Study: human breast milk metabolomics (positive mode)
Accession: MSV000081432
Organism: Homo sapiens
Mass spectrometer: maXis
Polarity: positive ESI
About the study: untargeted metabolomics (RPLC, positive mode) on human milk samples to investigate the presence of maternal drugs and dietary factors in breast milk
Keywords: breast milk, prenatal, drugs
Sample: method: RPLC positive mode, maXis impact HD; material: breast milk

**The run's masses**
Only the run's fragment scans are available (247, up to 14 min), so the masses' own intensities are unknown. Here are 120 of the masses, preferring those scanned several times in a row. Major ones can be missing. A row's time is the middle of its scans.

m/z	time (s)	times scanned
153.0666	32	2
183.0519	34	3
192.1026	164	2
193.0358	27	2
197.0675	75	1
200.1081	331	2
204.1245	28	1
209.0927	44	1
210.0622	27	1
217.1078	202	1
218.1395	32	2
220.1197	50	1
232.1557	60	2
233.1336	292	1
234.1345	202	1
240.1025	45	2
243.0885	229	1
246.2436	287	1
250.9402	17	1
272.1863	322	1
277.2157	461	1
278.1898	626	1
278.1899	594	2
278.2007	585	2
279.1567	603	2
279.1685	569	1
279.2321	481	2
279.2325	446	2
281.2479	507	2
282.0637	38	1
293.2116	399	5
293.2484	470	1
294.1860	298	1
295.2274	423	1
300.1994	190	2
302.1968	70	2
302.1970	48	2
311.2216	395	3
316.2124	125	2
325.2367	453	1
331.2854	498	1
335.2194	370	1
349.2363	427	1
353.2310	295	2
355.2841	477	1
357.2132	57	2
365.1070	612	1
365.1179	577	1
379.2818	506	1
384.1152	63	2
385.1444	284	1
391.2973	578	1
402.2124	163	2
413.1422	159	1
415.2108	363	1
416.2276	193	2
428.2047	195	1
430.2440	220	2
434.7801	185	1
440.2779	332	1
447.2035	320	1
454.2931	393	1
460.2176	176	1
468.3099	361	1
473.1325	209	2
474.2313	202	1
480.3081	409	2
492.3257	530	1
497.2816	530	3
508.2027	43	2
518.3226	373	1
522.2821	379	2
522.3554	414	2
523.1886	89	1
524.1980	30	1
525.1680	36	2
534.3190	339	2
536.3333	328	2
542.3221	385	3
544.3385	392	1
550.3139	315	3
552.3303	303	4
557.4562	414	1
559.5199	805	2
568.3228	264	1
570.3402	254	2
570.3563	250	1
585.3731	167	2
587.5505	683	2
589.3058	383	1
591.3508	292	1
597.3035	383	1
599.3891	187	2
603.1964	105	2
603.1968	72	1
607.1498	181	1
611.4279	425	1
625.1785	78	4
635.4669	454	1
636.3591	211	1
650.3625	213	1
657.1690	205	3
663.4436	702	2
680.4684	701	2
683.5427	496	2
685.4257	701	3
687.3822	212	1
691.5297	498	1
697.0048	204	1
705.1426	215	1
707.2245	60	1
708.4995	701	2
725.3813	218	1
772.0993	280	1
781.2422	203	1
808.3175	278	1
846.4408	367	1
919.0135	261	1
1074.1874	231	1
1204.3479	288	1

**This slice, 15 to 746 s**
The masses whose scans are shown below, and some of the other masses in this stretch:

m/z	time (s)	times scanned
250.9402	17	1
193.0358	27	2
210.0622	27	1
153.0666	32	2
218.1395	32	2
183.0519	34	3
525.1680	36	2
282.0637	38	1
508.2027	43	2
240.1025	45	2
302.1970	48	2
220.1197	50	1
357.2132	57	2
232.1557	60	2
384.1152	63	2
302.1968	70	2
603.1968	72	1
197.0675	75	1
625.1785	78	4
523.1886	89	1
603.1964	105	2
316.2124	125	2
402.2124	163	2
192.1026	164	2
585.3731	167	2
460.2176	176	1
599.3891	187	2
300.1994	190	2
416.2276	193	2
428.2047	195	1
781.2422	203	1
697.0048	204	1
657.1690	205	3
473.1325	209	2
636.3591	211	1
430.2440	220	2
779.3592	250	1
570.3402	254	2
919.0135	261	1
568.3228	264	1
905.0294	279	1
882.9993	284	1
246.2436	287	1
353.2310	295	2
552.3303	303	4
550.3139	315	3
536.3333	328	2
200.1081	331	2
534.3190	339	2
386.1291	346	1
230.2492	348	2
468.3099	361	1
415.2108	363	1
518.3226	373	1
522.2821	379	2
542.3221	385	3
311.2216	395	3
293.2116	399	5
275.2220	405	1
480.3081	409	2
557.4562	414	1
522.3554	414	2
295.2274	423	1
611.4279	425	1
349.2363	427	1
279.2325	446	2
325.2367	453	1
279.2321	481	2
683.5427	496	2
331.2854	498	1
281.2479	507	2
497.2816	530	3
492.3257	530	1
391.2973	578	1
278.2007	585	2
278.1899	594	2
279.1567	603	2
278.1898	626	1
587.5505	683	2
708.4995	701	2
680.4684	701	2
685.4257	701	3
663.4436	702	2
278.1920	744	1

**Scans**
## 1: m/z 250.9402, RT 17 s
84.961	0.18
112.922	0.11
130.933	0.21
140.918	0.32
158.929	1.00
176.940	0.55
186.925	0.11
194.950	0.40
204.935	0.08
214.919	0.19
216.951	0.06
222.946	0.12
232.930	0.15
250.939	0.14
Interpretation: Likely inorganic or metal-containing ion.

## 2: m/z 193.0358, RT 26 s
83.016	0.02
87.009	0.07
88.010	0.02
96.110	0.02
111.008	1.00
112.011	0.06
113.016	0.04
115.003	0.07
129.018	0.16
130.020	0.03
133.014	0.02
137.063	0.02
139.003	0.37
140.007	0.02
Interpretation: Tentative: Citric acid (C6H8O7, [M+H]+), O=C(O)CC(O)(CC(=O)O)C(=O)O, or a close isomer. Class: Organic acids and derivatives > Carboxylic acids and derivatives.
Assigned peaks: 87.009 C3H3O3+; 111.008 C5H3O3+; 115.003 C4H3O4+ loss of C2H6O3; 129.018 C5H5O4+ loss of CH2O2 + H2O

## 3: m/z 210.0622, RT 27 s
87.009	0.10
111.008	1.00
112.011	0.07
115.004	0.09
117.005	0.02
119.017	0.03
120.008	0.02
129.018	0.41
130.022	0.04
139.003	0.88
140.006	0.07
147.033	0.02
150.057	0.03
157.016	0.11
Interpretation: Appears at about the same time as scan 2, and the two masses fit one molecule, C6H8O7, as [M+H]+ there and [M+NH4]+ here. Likely Citric acid, O=C(O)CC(O)(CC(=O)O)C(=O)O (C6H8O7, [M+NH4]+). Class: Carboxylic acids and derivatives.
Possible structures for C6H8O7 [M+NH4]+ (probability): Citric acid, O=C(O)CC(O)(CC(=O)O)C(=O)O: 0.79; none of these: 0.21
Assigned peaks: 87.009 C3H3O3+; 111.008 C5H3O3+; 115.004 C4H3O4+; 129.018 C5H5O4+

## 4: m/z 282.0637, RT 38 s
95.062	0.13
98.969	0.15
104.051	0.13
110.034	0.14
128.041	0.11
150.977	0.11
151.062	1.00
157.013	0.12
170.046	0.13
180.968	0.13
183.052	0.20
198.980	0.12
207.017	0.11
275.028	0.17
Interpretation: Low-mass fragments fit 110.034 C4H4N3O+.

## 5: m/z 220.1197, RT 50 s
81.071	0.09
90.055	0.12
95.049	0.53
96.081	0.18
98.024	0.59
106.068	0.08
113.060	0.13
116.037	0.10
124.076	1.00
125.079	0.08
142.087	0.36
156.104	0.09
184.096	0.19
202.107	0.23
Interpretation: pantothenic acid, CC(C)(CO)C(O)C(=O)NCCC(=O)O; C9H17NO5, [M+H]+. No standard was run. Class: Organooxygen compounds.
Possible structures for C9H17NO5 [M+H]+ (probability): pantothenic acid, CC(C)(CO)C(O)C(=O)NCCC(=O)O: 0.91; none of these: 0.09
Assigned peaks: 81.071 C6H9+; 90.055 C3H8NO2+; 95.049 C6H7O+; 96.081 C6H10N+; 98.024 C4H4NO2+; 113.060 C6H9O2+; 124.076 C7H10NO+; 142.087 C7H12NO2+ loss of C2H6O3; 156.104 C8H14NO2+ loss of CH2O2 + H2O; 184.096 C9H14NO3+ loss of 2 H2O; 202.107 C9H16NO4+ loss of H2O

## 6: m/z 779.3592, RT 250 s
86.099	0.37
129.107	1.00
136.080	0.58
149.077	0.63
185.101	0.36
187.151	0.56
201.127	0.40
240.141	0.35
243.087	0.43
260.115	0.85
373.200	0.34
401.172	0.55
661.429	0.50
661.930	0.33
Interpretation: Unassigned.

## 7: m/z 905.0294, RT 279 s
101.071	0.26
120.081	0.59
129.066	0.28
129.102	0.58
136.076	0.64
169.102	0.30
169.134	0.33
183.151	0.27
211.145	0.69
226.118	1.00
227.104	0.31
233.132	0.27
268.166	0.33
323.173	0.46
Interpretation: Low-mass fragments fit 101.071 C4H9N2O+.

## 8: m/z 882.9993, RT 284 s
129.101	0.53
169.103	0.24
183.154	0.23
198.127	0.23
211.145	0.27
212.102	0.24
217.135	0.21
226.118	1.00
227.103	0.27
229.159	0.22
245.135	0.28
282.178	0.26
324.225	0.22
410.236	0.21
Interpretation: No confident match or formula.

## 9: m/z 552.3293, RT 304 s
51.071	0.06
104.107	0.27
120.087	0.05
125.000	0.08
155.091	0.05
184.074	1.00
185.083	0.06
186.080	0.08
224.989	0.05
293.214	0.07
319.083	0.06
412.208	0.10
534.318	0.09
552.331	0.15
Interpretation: Ion formula C26H51NO9P+; adduct and structure open.
Assigned peaks: 104.107 C5H14NO+; 125.000 C2H6O4P+; 184.074 C5H15NO4P+; 185.083 C9H13O4+; 293.214 C18H29O3+; 412.208 C17H35NO8P+; 534.318 C26H49NO8P+ loss of H2O; 552.331 precursor

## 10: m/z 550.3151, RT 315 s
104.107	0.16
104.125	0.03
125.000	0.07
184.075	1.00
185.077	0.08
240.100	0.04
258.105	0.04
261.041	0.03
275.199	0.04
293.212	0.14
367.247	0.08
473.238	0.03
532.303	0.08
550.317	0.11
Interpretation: Tentatively the lipid PC 18:1;O2 (C26H50NO10P, [M+H-H2O]+).
Assigned peaks: 104.107 C5H14NO+; 125.000 C2H6O4P+; 240.100 C8H19NO5P+; 293.212 C18H29O3+; 367.247 C21H35O5+; 532.303 C26H47NO8P+ loss of H2O; 550.317 precursor

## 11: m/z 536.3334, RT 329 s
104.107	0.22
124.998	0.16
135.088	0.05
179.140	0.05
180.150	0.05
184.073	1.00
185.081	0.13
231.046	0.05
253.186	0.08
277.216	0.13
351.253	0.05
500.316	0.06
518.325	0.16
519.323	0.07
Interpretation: Probably PC 18:1, C26H50NO8P, as [M+H]+. A better scan would help confirm this.
Assigned peaks: 104.107 C5H14NO+; 184.073 C5H15NO4P+; 185.081 C9H13O4+; 277.216 C18H29O2+; 351.253 C21H35O4+; 500.316 C26H47NO6P+ loss of 2 H2O; 518.325 C26H49NO7P+ loss of H2O

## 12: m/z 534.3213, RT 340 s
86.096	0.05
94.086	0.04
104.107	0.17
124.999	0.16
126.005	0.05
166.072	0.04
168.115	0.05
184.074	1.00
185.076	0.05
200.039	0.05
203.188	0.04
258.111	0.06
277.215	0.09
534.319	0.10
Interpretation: Ion C26H49NO8P+, likely [M+H]+ of C26H48NO8P; structure open. Class: Glycerophospholipids.
Assigned peaks: 86.096 C5H12N+; 104.107 C5H14NO+; 124.999 C2H6O4P+; 166.072 C5H12NO5+; 184.074 C5H15NO4P+; 277.215 C18H29O2+; 534.319 precursor

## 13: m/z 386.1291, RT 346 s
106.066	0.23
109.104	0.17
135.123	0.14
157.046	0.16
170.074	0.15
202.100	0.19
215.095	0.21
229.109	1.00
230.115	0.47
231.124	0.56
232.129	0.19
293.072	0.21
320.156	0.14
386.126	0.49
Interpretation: Ion C18H20N5O3S+, likely [M+H]+ of C18H19N5O3S; structure open.
Assigned peaks: 106.066 C7H8N+; 170.074 C7H12N3S+; 229.109 C12H13N4O+; 231.124 C12H15N4O+; 386.126 precursor

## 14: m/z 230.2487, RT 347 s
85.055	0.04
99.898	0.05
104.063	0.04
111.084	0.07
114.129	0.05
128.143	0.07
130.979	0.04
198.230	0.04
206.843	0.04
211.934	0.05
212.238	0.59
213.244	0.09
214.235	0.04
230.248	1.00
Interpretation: Ion C14H32NO+, likely [M+H]+ of C14H31NO; structure open.
Assigned peaks: 114.129 C7H16N+; 128.143 C8H18N+; 212.238 C14H30N+ loss of H2O; 230.248 precursor

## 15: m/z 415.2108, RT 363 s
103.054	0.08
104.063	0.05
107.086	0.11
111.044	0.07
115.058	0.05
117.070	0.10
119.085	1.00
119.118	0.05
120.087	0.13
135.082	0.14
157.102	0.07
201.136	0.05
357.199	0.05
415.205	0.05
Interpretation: [M+Na]+ of C22H32O6; best candidate, uncertain: CC(=O)OCC(=CC(=O)O)CCC1C(C=O)=CC(O)C2C(C)(C)CCCC12C. Class: Prenol lipids.
Possible structures for C22H32O6 [M+Na]+ (probability): CC(=O)OCC(=CC(=O)O)CCC1C(C=O)=CC(O)C2C(C)(C)CCCC12C: 0.53; none of these: 0.47
Assigned peaks: 107.086 C8H11+; 111.044 C6H7O2+; 117.070 C9H9+; 119.085 C9H11+; 135.082 C9H11O+; 157.102 C12H13+

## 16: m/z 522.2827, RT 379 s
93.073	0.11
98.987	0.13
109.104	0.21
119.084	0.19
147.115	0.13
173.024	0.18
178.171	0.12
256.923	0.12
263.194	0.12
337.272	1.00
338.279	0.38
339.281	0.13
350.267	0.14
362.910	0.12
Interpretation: Best ion formula, uncertain: C24H45NO9P+. Class: Glycerophospholipids.
Assigned peaks: 119.084 C9H11+; 337.272 C21H37O3+

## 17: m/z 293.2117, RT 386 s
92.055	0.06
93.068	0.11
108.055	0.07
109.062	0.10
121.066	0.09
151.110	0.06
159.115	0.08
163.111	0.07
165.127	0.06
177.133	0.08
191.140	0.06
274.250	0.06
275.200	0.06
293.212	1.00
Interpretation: Best ion formula, uncertain: C18H29O3+.

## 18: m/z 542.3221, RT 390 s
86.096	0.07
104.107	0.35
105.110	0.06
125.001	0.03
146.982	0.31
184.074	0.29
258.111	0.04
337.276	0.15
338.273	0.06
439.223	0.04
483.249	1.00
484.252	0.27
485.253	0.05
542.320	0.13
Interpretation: Ion C26H50NNaO7P+, likely [M+Na]+ of C26H50NO7P; structure open. Class: Glycerophospholipids.
Assigned peaks: 86.096 C5H12N+; 104.107 C5H14NO+; 146.982 C2H5NaO4P+; 337.276 C21H37O3+; 439.223 C21H37NaO6P+; 483.249 C23H41NaO7P+ loss of C3H9N; 542.320 precursor

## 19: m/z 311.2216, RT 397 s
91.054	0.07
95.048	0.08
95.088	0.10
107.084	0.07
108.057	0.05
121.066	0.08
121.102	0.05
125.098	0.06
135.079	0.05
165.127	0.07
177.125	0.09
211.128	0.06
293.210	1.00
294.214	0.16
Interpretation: Ion C18H31O4+, likely [M+H]+ of C18H30O4; structure open.
Assigned peaks: 91.054 C7H7+; 95.048 C6H7O+; 121.066 C8H9O+; 121.102 C9H13+; 165.127 C11H17O+; 293.210 C18H29O3+ loss of H2O

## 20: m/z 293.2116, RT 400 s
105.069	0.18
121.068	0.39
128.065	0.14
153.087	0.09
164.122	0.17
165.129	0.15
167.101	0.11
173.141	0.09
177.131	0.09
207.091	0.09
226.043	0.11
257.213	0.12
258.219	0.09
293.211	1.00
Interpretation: Appears at about the same time as scan 19, and together they fit one molecule, C18H30O4, as [M+H]+ there and [M+H-H2O]+ here. That would make the ion C18H29O3+.

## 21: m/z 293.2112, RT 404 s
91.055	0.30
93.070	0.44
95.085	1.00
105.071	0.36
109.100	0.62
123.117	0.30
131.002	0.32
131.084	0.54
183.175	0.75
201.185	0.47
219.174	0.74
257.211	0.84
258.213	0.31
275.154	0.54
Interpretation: Elutes with scan 19, and together they fit one molecule, C18H30O4, as [M+H]+ there and [M+H-H2O]+ here. The ion is then C18H29O3+.
Assigned peaks: 91.055 C7H7+; 93.070 C7H9+; 95.085 C7H11+; 105.071 C8H9+; 109.100 C8H13+; 123.117 C9H15+; 183.175 C12H23O+; 201.185 C12H25O2+ loss of C6H4O; 219.174 C15H23O+ loss of C3H6O2

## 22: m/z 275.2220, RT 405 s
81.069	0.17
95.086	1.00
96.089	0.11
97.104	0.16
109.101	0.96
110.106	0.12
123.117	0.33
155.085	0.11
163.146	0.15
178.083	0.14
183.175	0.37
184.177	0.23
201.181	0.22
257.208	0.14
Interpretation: Tentative formulas, best first: C15H31O4+ 0.87. If right, neutral C15H30O4, [M+H]+. Under C15H31O4+: fragment formulas: 183.175 C12H23O+, 123.117 C9H15+, 109.101 C8H13+, 95.086 C7H11+, 81.069 C6H9+.

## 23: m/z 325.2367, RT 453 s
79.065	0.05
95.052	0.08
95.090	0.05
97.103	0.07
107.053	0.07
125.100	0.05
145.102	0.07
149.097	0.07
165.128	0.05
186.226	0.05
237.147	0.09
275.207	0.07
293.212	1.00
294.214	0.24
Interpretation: Tentatively the lipid MG 14:0 (C17H34O4, [M+Na]+). This ion alone may not settle the call.
Assigned peaks: 97.103 C7H13+; 145.102 C11H13+; 149.097 C10H13O+; 165.128 C11H17O+; 237.147 C12H22NaO3+ loss of C5H12O; 293.212 C16H30NaO3+ loss of CH4O

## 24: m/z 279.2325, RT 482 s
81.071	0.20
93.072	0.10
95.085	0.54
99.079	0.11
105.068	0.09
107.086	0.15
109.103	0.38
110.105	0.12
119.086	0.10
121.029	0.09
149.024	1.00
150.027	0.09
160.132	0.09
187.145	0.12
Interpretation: Ion formula C18H31O2+; adduct and structure open.
Assigned peaks: 81.071 C6H9+; 95.085 C7H11+; 99.079 C6H11O+; 107.086 C8H11+; 109.103 C8H13+; 119.086 C9H11+

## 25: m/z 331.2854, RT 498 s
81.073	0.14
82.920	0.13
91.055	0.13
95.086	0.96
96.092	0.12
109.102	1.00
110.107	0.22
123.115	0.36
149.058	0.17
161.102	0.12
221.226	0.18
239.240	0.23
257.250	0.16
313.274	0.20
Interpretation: Ion formula C19H39O4+; adduct and structure open.
Assigned peaks: 91.055 C7H7+; 95.086 C7H11+; 109.102 C8H13+; 221.226 C16H29+; 239.240 C16H31O+ loss of C3H8O3; 257.250 C16H33O2+ loss of C3H6O2; 313.274 C19H37O3+ loss of H2O

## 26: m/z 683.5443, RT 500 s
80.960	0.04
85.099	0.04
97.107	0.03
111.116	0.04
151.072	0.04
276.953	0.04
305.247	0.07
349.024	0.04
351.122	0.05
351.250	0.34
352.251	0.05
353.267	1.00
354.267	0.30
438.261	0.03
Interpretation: Ion formula C38H76NaO8+; adduct and structure open. A better scan would help confirm this.
Assigned peaks: 351.250 C19H36NaO4+

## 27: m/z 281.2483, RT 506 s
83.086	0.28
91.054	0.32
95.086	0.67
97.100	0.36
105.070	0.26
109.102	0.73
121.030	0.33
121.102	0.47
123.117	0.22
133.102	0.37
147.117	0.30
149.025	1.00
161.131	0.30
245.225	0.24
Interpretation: Ion formula C18H33O2+; adduct and structure open.
Assigned peaks: 83.086 C6H11+; 91.054 C7H7+; 95.086 C7H11+; 105.070 C8H9+; 109.102 C8H13+; 121.102 C9H13+; 123.117 C9H15+; 133.102 C10H13+; 147.117 C11H15+; 245.225 C18H29+ loss of 2 H2O

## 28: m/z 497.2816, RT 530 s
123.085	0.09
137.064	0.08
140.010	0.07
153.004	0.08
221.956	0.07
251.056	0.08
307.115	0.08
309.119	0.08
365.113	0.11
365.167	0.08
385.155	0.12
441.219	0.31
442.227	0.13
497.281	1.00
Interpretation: Ion formula C28H43NaO4P+; adduct and structure open. This ion alone may not settle the call.

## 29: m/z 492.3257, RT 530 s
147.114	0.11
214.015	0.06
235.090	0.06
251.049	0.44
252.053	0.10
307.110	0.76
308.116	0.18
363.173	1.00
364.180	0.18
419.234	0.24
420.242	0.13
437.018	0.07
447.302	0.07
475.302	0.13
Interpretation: [M+NH4]+ of C28H43O4P; best candidate, uncertain: bis(2,4-ditert-butylphenyl) hydrogen phosphate, CC(C)(C)c1ccc(OP(=O)(O)Oc2ccc(C(C)(C)C)cc2C(C)(C)C)c(C(C)(C)C)c1. Class: Organic phosphoric acids and derivatives.
Possible structures for C28H43O4P [M+NH4]+ (probability): bis(2,4-ditert-butylphenyl) hydrogen phosphate, CC(C)(C)c1ccc(OP(=O)(O)Oc2ccc(C(C)(C)C)cc2C(C)(C)C)c(C(C)(C)C)c1: 0.58; bis(2,6-ditert-butylphenyl) hydrogen phosphate, CC(C)(C)c1cccc(C(C)(C)C)c1OP(=O)(O)Oc1c(C(C)(C)C)cccc1C(C)(C)C: 0.04; bis(3,5-ditert-butylphenyl) hydrogen phosphate, CC(C)(C)c1cc(OP(=O)(O)Oc2cc(C(C)(C)C)cc(C(C)(C)C)c2)cc(C(C)(C)C)c1: 0.03; none of these: 0.35
Assigned peaks: 307.110 C16H20O4P+; 363.173 C20H28O4P+; 419.234 C24H36O4P+ loss of C4H11N; 447.302 C27H44O3P+ loss of CH3NO; 475.302 C28H44O4P+ loss of NH3

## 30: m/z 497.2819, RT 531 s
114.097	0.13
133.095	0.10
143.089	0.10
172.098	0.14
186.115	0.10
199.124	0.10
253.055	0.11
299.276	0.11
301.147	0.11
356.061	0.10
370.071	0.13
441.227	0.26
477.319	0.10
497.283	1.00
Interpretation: Elutes with scan 29, and the two masses fit one molecule, C28H43O4P, as [M+NH4]+ there and [M+Na]+ here. The ion is then C28H43NaO4P+.

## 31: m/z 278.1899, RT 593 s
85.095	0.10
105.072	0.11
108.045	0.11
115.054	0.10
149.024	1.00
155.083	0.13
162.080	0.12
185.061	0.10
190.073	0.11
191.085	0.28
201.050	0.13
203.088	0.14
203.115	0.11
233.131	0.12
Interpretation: Precursor loses C2H7N to 233.131.

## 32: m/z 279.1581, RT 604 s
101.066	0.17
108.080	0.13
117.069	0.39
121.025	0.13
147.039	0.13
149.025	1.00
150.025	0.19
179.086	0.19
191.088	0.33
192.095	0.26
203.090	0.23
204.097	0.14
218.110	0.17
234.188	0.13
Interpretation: Tentative formulas, best first: C16H23O4+ 0.32.

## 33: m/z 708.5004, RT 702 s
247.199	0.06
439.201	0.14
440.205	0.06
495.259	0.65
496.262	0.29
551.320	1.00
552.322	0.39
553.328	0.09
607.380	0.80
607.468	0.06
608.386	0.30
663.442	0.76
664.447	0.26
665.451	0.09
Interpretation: Precursor loses C2H7N to 663.442. Tentative formulas, best first: C47H66NO4+ 0.13.

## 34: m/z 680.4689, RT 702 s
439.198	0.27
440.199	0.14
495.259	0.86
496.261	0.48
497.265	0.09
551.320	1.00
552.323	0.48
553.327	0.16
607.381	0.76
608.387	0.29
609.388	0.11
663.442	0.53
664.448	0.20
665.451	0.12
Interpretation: Precursor loses NH3 to 663.442. Tentative formulas, best first: C33H66N3O11+ 0.10.

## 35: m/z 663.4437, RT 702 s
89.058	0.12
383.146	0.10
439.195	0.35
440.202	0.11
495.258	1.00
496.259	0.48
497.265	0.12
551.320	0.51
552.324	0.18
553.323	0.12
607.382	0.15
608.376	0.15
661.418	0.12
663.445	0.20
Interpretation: Precursor loses C4H8 to 607.382.

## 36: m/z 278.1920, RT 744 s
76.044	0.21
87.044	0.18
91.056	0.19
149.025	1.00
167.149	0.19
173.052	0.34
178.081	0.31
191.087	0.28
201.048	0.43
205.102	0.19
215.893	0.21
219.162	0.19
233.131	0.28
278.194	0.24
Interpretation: Best ion formula, uncertain: C20H24N+. Some main peaks are unassigned, so the spectrum may be mixed.

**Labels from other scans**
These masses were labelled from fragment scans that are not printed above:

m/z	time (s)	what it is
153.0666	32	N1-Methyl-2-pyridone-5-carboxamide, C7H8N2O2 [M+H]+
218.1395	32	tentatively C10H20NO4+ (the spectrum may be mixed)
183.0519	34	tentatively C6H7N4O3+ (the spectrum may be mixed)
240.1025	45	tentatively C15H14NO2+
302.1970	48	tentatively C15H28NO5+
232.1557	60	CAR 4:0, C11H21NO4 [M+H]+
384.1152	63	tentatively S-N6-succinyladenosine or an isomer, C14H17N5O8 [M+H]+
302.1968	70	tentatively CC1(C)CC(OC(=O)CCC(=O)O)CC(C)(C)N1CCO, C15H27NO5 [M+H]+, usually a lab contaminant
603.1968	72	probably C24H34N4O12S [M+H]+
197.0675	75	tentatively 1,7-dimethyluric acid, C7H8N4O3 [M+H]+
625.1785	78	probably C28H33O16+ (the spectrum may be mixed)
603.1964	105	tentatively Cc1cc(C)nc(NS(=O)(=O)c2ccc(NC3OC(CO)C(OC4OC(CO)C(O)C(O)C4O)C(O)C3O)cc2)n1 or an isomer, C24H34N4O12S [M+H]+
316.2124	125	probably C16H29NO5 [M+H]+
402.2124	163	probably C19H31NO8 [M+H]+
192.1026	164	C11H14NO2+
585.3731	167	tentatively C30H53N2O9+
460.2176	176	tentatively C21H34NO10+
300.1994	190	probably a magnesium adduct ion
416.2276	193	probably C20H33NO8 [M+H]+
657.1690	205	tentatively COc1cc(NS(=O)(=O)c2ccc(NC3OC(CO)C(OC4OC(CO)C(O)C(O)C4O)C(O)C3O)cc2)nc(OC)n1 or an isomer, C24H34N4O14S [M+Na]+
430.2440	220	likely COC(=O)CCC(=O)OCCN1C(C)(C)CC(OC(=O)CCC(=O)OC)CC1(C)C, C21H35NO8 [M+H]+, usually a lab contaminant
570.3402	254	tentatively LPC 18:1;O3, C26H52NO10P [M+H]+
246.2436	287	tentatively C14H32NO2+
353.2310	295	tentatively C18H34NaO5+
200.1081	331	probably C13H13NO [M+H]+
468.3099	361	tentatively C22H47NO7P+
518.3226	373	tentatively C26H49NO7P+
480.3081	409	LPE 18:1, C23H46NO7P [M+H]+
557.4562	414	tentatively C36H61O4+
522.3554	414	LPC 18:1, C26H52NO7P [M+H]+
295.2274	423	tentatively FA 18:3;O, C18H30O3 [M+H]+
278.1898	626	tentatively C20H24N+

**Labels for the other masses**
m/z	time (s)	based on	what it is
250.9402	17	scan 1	probably an inorganic or metal-containing ion
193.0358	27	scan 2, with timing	probably [M+H]+ of the molecule that gives 210.0622 (likely Citric acid)
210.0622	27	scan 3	likely Citric acid, C6H8O7 [M+NH4]+
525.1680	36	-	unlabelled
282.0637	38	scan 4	unlabelled
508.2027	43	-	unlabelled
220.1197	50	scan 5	pantothenic acid, C9H17NO5 [M+H]+
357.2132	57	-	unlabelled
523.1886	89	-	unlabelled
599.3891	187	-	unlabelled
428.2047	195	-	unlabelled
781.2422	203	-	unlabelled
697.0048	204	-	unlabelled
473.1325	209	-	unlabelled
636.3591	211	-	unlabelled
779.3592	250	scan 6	unlabelled
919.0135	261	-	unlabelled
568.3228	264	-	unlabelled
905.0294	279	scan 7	unlabelled
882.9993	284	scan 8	unlabelled
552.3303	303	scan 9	C26H51NO9P+
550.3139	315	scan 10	tentatively PC 18:1;O2, C26H50NO10P [M+H-H2O]+
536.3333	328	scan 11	likely PC 18:1, C26H50NO8P [M+H]+
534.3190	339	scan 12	probably C26H48NO8P [M+H]+
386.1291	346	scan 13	probably C18H19N5O3S [M+H]+
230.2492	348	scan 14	probably C14H31NO [M+H]+
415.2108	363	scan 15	tentatively CC(=O)OCC(=CC(=O)O)CCC1C(C=O)=CC(O)C2C(C)(C)CCCC12C, C22H32O6 [M+Na]+
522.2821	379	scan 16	tentatively C24H45NO9P+
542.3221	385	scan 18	probably C26H50NO7P [M+Na]+
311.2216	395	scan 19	probably C18H30O4 [M+H]+
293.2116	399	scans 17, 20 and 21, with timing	probably [M+H-H2O]+ of the molecule that gives 311.2216 (C18H30O4)
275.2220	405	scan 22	unlabelled
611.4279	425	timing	probably [2M+Na]+ of the molecule that gives 295.2274 (tentatively FA 18:3;O)
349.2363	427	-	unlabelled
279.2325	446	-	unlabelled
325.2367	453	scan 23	tentatively MG 14:0, C17H34O4 [M+Na]+
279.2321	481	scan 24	C18H31O2+
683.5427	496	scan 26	probably C38H76NaO8+
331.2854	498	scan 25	C19H39O4+
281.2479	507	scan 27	C18H33O2+
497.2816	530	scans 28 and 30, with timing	probably [M+Na]+ of the molecule that gives 492.3257 (C28H43O4P), usually a lab contaminant
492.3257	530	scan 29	tentatively bis(2,4-ditert-butylphenyl) hydrogen phosphate, C28H43O4P [M+NH4]+, usually a lab contaminant
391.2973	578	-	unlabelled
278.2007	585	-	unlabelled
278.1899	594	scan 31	unlabelled
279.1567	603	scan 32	unlabelled
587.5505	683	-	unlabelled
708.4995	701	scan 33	unlabelled
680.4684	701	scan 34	unlabelled
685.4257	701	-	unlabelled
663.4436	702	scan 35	unlabelled
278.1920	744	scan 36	tentatively C20H24N+ (the spectrum may be mixed)

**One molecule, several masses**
- At 27 s, 2 masses probably come from one molecule, likely Citric acid (C6H8O7): 210.0622 [M+NH4]+ and 193.0358 [M+H]+.
- At 395 s, 2 masses probably come from one molecule, C18H30O4: 311.2216 [M+H]+ and 293.2116 [M+H-H2O]+.
- At 423 s, 2 masses probably come from one molecule, tentatively FA 18:3;O (C18H30O3): 295.2274 [M+H]+ and 611.4279 [2M+Na]+.
- At 530 s, 2 masses probably come from one molecule, tentatively bis(2,4-ditert-butylphenyl) hydrogen phosphate (C28H43O4P), usually a lab contaminant: 492.3257 [M+NH4]+ and 497.2816 [M+Na]+.